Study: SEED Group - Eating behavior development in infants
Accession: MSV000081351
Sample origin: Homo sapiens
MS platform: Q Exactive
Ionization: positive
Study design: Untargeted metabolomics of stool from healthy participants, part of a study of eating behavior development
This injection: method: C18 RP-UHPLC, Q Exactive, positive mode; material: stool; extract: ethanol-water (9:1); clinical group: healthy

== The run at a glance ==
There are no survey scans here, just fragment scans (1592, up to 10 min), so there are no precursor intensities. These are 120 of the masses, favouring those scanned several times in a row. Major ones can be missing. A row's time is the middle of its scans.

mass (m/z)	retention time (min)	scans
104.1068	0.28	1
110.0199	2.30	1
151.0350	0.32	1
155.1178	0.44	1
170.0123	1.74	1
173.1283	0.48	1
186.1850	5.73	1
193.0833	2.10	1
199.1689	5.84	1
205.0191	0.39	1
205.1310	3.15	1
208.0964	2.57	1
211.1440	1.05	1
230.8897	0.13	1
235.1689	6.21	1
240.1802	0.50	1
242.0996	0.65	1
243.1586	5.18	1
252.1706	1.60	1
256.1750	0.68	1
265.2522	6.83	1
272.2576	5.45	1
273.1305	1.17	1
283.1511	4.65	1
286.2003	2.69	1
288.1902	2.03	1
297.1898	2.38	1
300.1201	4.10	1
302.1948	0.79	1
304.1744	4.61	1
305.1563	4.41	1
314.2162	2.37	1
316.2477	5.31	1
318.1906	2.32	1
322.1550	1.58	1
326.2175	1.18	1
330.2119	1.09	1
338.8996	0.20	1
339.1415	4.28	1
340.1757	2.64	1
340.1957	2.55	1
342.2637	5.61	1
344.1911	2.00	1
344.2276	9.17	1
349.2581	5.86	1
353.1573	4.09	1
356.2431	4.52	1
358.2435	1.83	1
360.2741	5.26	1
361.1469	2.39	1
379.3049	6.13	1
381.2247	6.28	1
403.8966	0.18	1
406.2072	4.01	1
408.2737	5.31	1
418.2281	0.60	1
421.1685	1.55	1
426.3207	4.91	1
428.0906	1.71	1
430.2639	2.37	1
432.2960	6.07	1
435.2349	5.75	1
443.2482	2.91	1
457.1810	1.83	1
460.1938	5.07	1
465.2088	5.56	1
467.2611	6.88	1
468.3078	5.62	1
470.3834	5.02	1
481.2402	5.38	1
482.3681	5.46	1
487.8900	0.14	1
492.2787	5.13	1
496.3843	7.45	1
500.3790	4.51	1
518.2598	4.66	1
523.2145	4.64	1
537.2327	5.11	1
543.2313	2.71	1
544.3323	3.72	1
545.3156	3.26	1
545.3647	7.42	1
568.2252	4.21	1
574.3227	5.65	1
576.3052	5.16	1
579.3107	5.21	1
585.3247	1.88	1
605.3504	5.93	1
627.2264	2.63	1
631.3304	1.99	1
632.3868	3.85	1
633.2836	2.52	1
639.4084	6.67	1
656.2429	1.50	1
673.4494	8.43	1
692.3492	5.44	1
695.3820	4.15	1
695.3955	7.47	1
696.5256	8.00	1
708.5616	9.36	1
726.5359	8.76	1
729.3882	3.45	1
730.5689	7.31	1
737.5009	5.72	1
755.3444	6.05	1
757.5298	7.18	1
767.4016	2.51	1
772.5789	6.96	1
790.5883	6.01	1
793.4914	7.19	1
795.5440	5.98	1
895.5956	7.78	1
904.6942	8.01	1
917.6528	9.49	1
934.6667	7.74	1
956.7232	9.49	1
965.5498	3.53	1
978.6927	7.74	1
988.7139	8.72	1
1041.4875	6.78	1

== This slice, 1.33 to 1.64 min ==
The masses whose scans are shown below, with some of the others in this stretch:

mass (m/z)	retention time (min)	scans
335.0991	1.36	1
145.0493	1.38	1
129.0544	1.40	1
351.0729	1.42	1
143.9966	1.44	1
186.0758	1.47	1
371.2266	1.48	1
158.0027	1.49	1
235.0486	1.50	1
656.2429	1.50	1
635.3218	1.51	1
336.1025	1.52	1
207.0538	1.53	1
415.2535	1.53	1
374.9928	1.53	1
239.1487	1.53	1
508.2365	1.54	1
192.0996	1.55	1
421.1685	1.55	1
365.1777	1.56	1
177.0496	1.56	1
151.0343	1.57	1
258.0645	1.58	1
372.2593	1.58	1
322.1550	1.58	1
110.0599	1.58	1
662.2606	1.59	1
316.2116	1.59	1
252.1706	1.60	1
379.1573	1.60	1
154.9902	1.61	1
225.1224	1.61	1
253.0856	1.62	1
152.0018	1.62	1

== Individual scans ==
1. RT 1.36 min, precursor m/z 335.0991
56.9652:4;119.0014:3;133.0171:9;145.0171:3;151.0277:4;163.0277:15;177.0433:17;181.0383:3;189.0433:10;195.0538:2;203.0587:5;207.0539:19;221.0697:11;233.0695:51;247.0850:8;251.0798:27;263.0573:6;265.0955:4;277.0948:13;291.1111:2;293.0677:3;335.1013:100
Likely metal adduct ion.

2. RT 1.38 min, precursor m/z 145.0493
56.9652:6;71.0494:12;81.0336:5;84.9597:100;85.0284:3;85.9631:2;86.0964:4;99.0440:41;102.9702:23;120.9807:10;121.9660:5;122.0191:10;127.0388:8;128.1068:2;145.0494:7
Best ion formula, uncertain: C6H9O4+. Some main peaks are unassigned, so the spectrum may be mixed.

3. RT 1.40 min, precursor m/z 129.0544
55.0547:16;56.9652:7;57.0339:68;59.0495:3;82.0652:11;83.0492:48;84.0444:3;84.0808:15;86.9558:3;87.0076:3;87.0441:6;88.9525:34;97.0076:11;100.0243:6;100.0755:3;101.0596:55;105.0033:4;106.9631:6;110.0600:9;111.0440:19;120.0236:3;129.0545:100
Losses from the precursor: H2O to 111.0440, CO to 101.0596, CH2O2 to 83.0492, C2H2O3 to 55.0547. Fragments with one fitting formula: 111.0440 C6H7O2+, 101.0596 C5H9O2+, 87.0441 C4H7O2+, 83.0492 C5H7O+, 57.0339 C3H5O+, 55.0547 C4H7+.

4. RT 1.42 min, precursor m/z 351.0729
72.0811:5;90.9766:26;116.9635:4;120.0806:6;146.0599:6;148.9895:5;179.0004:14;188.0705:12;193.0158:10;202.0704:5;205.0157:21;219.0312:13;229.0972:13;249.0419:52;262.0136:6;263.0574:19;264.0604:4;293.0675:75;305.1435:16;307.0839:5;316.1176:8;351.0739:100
Likely iron adduct ion: FeC12H23O8+.

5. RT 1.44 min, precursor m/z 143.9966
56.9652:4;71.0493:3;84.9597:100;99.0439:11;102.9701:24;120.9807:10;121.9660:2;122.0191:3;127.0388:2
Likely inorganic or metal-containing ion. This scan alone may not settle the call.

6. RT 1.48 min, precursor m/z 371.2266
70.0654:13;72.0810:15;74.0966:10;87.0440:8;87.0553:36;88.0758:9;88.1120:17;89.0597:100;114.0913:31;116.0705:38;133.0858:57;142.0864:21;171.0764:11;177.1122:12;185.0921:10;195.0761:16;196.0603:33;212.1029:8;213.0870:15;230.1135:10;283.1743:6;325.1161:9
Fragments with one fitting formula: 171.0764 C7H11N2O3+, 142.0864 C7H12NO2+, 116.0705 C5H10NO2+, 114.0913 C6H12NO+, 89.0597 C4H9O2+, 88.1120 C5H14N+, 88.0758 C4H10NO+, 87.0553 C3H7N2O+, 87.0440 C4H7O2+, 74.0966 C4H12N+, 72.0810 C4H10N+, 70.0654 C4H8N+.

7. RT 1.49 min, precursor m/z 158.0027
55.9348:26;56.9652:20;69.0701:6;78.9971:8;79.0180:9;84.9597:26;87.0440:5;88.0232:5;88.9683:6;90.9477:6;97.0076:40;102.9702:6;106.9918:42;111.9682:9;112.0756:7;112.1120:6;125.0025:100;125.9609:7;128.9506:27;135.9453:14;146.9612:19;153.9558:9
Fragments with one fitting formula: 79.0180 C5H3O+.

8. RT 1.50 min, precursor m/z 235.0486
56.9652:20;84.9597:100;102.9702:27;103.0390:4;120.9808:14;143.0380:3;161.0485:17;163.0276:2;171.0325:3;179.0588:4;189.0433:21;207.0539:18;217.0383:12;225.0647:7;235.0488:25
Likely calcium adduct ion: CaC7H15O6+.

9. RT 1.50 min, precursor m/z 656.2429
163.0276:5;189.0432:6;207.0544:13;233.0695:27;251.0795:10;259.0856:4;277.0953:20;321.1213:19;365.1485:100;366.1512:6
Tentative formulas, best first: C28H44NNaO13P+ 0.19.

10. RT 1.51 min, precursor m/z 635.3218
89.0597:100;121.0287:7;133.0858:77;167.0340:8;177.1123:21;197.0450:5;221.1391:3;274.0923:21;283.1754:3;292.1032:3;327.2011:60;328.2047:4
Tentative formulas, best first: C25H51N2O16+ 0.09. Fragments with one fitting formula: 89.0597 C4H9O2+.

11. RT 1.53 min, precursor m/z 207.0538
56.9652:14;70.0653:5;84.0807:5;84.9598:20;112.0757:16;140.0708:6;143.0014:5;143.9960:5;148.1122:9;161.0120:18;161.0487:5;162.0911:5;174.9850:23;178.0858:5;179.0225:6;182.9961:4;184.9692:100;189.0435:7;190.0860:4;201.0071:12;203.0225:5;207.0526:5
Likely calcium adduct ion: CaC6H15O5+.

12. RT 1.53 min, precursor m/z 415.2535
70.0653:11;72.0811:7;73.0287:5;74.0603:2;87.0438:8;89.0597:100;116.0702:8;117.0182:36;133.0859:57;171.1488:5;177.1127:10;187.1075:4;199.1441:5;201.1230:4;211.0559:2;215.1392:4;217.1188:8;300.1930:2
Fragments with one fitting formula: 117.0182 C4H5O4+, 116.0702 C5H10NO2+, 89.0597 C4H9O2+, 87.0438 C4H7O2+, 73.0287 C3H5O2+, 72.0811 C4H10N+, 70.0653 C4H8N+.

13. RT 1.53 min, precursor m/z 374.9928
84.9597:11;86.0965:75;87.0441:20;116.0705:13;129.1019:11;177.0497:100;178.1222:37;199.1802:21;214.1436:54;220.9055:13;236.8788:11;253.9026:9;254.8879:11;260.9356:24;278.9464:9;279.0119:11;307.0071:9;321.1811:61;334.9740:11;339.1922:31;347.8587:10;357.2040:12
Fragments with one fitting formula: 129.1019 C6H13N2O+, 116.0705 C5H10NO2+, 87.0441 C4H7O2+, 86.0965 C5H12N+.

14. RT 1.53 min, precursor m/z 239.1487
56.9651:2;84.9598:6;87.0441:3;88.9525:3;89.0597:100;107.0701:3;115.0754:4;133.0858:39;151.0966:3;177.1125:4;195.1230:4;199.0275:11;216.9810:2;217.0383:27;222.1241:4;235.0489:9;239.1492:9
[M+H]+ of C10H22O6, probably pentaethylene glycol, OCCOCCOCCOCCOCCO. Likely class: Organooxygen compounds.
Structure candidates for C10H22O6 [M+H]+, most likely first: pentaethylene glycol, OCCOCCOCCOCCOCCO, p=0.82; none of these, p=0.18
Peaks: 89.0597 C4H9O2+ (C6H14O4 lost); 195.1230 C8H19O5+ (C2H4O lost); 239.1492 C10H23O6+ precursor

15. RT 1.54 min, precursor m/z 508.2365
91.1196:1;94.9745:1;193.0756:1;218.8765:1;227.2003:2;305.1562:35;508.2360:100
C20H39NNaO12+; most likely C20H39NO12 as [M+Na]+. No structure assigned. This scan alone may not settle the call.
Structure candidates for C20H39NO12 [M+Na]+, most likely first: CC(=O)NC1C(OCCOCCOCCOCCOCCOCCO)OC(CO)C(O)C1O (in silico), p=0.17; none of these, p=0.83
Peaks: 227.2003 C14H27O2+; 305.1562 C12H26NaO7+; 508.2360 C20H39NNaO12+ precursor

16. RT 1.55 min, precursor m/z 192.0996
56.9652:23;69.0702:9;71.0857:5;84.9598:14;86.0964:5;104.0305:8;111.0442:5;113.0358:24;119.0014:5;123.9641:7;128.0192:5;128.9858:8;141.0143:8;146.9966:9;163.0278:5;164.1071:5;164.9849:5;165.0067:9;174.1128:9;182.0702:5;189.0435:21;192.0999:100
Best ion formula, uncertain: C9H15NNaO2+. This ion alone may not settle the call.

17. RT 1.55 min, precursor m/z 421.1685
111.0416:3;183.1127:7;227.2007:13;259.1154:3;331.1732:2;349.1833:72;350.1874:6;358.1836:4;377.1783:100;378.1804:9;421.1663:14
C16H30NaO11+; most likely C16H30O11 as [M+Na]+. No structure assigned.
Structure candidates for C16H30O11 [M+Na]+, most likely first: O=C(O)C(=O)OCCOCCOCCOCCOCCOCCOCCO (in silico), p=0.20; none of these, p=0.80
Peaks: 349.1833 C14H30NaO8+ (C2O3 lost); 377.1783 C15H30NaO9+ (CO2 lost); 421.1663 C16H30NaO11+ precursor

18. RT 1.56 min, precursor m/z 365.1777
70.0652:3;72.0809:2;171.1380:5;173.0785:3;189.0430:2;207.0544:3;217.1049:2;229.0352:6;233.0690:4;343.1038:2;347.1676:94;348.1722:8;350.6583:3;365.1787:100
Losses from the precursor: H2O to 347.1676.

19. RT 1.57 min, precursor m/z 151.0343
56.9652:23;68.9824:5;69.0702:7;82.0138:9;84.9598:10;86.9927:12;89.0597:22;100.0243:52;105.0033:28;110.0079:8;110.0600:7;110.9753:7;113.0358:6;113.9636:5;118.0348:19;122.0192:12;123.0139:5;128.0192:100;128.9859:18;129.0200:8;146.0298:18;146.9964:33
Not annotated.

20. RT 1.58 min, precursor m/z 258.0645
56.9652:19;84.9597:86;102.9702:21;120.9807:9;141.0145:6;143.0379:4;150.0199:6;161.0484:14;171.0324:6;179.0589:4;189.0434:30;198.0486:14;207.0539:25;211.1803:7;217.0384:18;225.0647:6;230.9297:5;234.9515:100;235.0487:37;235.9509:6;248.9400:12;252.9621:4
Likely calcium adduct ion: CaC9H16NO5+.

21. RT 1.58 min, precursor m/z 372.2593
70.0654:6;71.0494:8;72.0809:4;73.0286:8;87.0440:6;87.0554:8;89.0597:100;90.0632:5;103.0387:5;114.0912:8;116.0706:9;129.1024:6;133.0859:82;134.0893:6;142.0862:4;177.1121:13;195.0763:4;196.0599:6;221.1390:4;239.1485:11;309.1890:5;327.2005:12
C16H38NO8+; most likely C16H34O8 as [M+NH4]+. No structure assigned. Likely class: Organooxygen compounds.
Peaks: 71.0494 C4H7O+; 73.0286 C3H5O2+; 87.0440 C4H7O2+; 89.0597 C4H9O2+; 103.0387 C4H7O3+; 177.1121 C8H17O4+; 239.1485 C10H23O6+ (C6H15NO2 lost); 327.2005 C14H31O8+ (C2H7N lost)

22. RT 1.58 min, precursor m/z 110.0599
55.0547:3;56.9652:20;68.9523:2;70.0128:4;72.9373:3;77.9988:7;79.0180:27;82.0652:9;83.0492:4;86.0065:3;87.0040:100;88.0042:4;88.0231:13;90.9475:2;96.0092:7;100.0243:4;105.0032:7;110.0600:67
Composition C6H8NO+; not identified further. May be an in-source fragment. Some main peaks are unassigned, so the spectrum may be mixed.

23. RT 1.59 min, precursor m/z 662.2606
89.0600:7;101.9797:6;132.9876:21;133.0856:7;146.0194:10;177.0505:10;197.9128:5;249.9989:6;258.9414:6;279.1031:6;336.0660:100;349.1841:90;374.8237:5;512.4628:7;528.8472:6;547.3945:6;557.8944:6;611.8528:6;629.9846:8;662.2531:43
Fragments with one fitting formula: 89.0600 C4H9O2+.

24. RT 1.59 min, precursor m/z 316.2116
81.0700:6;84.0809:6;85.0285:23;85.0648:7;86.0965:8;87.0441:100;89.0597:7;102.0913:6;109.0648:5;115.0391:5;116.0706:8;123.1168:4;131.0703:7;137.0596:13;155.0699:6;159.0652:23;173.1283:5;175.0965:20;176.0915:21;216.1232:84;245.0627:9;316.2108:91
C16H30NO5+; most likely C16H29NO5 as [M+H]+. No structure assigned. This scan alone may not settle the call.
Peaks: 81.0700 C6H9+; 84.0809 C5H10N+; 85.0285 C4H5O2+; 85.0648 C5H9O+; 86.0965 C5H12N+; 87.0441 C4H7O2+; 89.0597 C4H9O2+; 102.0913 C5H12NO+; 109.0648 C7H9O+; 115.0391 C5H7O3+; 116.0706 C5H10NO2+; 123.1168 C9H15+ (C7H15NO5 lost); 131.0703 C6H11O3+ (C10H19NO2 lost); 137.0596 C8H9O2+; 155.0699 C8H11O3+ (C8H19NO2 lost); 159.0652 C7H11O4+ (C9H19NO lost); 175.0965 C8H15O4+ (C8H15NO lost); 176.0915 C7H14NO4+ (C9H16O lost); 216.1232 C10H18NO4+ (C6H12O lost); 316.2108 C16H30NO5+ precursor

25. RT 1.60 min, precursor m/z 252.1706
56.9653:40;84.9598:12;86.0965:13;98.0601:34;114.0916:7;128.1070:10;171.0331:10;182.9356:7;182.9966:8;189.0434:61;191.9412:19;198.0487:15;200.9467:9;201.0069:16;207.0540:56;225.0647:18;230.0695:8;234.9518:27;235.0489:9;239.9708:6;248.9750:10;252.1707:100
Best ion formula, uncertain: C13H22N3O2+. This ion alone may not settle the call. Some main peaks are unassigned, so the spectrum may be mixed.

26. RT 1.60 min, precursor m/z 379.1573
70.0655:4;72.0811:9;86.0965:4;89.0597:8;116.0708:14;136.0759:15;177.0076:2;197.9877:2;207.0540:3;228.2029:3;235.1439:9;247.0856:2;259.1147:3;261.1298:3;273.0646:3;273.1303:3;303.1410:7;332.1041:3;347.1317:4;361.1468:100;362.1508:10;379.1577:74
Losses from the precursor: H2O to 361.1468. Fragments with one fitting formula: 136.0759 C8H10NO+, 116.0708 C5H10NO2+, 89.0597 C4H9O2+, 72.0811 C4H10N+.

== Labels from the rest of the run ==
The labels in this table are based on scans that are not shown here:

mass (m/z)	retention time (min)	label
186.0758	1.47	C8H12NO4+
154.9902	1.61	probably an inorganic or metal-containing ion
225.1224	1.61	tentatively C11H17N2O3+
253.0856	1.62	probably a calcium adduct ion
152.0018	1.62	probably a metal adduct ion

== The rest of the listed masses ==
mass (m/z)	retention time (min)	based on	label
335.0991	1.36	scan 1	probably a metal adduct ion
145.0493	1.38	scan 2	tentatively C6H9O4+ (the spectrum may be mixed)
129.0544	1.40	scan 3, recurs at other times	unlabelled (perhaps background, or a peak's tail)
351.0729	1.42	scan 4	probably an iron adduct ion
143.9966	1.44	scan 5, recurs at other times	probably an inorganic or metal-containing ion (perhaps background, or a peak's tail)
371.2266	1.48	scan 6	unlabelled
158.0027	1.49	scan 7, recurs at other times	unlabelled (perhaps background, or a peak's tail)
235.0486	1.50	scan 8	probably a calcium adduct ion
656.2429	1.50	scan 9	unlabelled
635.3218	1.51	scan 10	unlabelled
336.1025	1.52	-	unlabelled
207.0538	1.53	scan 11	probably a calcium adduct ion
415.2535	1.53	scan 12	unlabelled
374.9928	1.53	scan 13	unlabelled
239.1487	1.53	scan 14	likely pentaethylene glycol, C10H22O6 [M+H]+, usually a lab contaminant
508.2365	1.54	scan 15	probably C20H39NO12 [M+Na]+
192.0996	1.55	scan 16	tentatively C9H15NNaO2+
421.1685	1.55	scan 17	probably C16H30O11 [M+Na]+
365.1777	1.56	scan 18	unlabelled
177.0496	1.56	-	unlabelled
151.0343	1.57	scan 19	unlabelled
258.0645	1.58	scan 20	probably a calcium adduct ion
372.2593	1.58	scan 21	probably C16H34O8 [M+NH4]+
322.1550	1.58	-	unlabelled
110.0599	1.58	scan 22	probably C6H8NO+ (the spectrum may be mixed)
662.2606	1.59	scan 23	unlabelled
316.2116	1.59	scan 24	probably C16H29NO5 [M+H]+
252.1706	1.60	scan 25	tentatively C13H22N3O2+ (the spectrum may be mixed)
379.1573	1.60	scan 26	unlabelled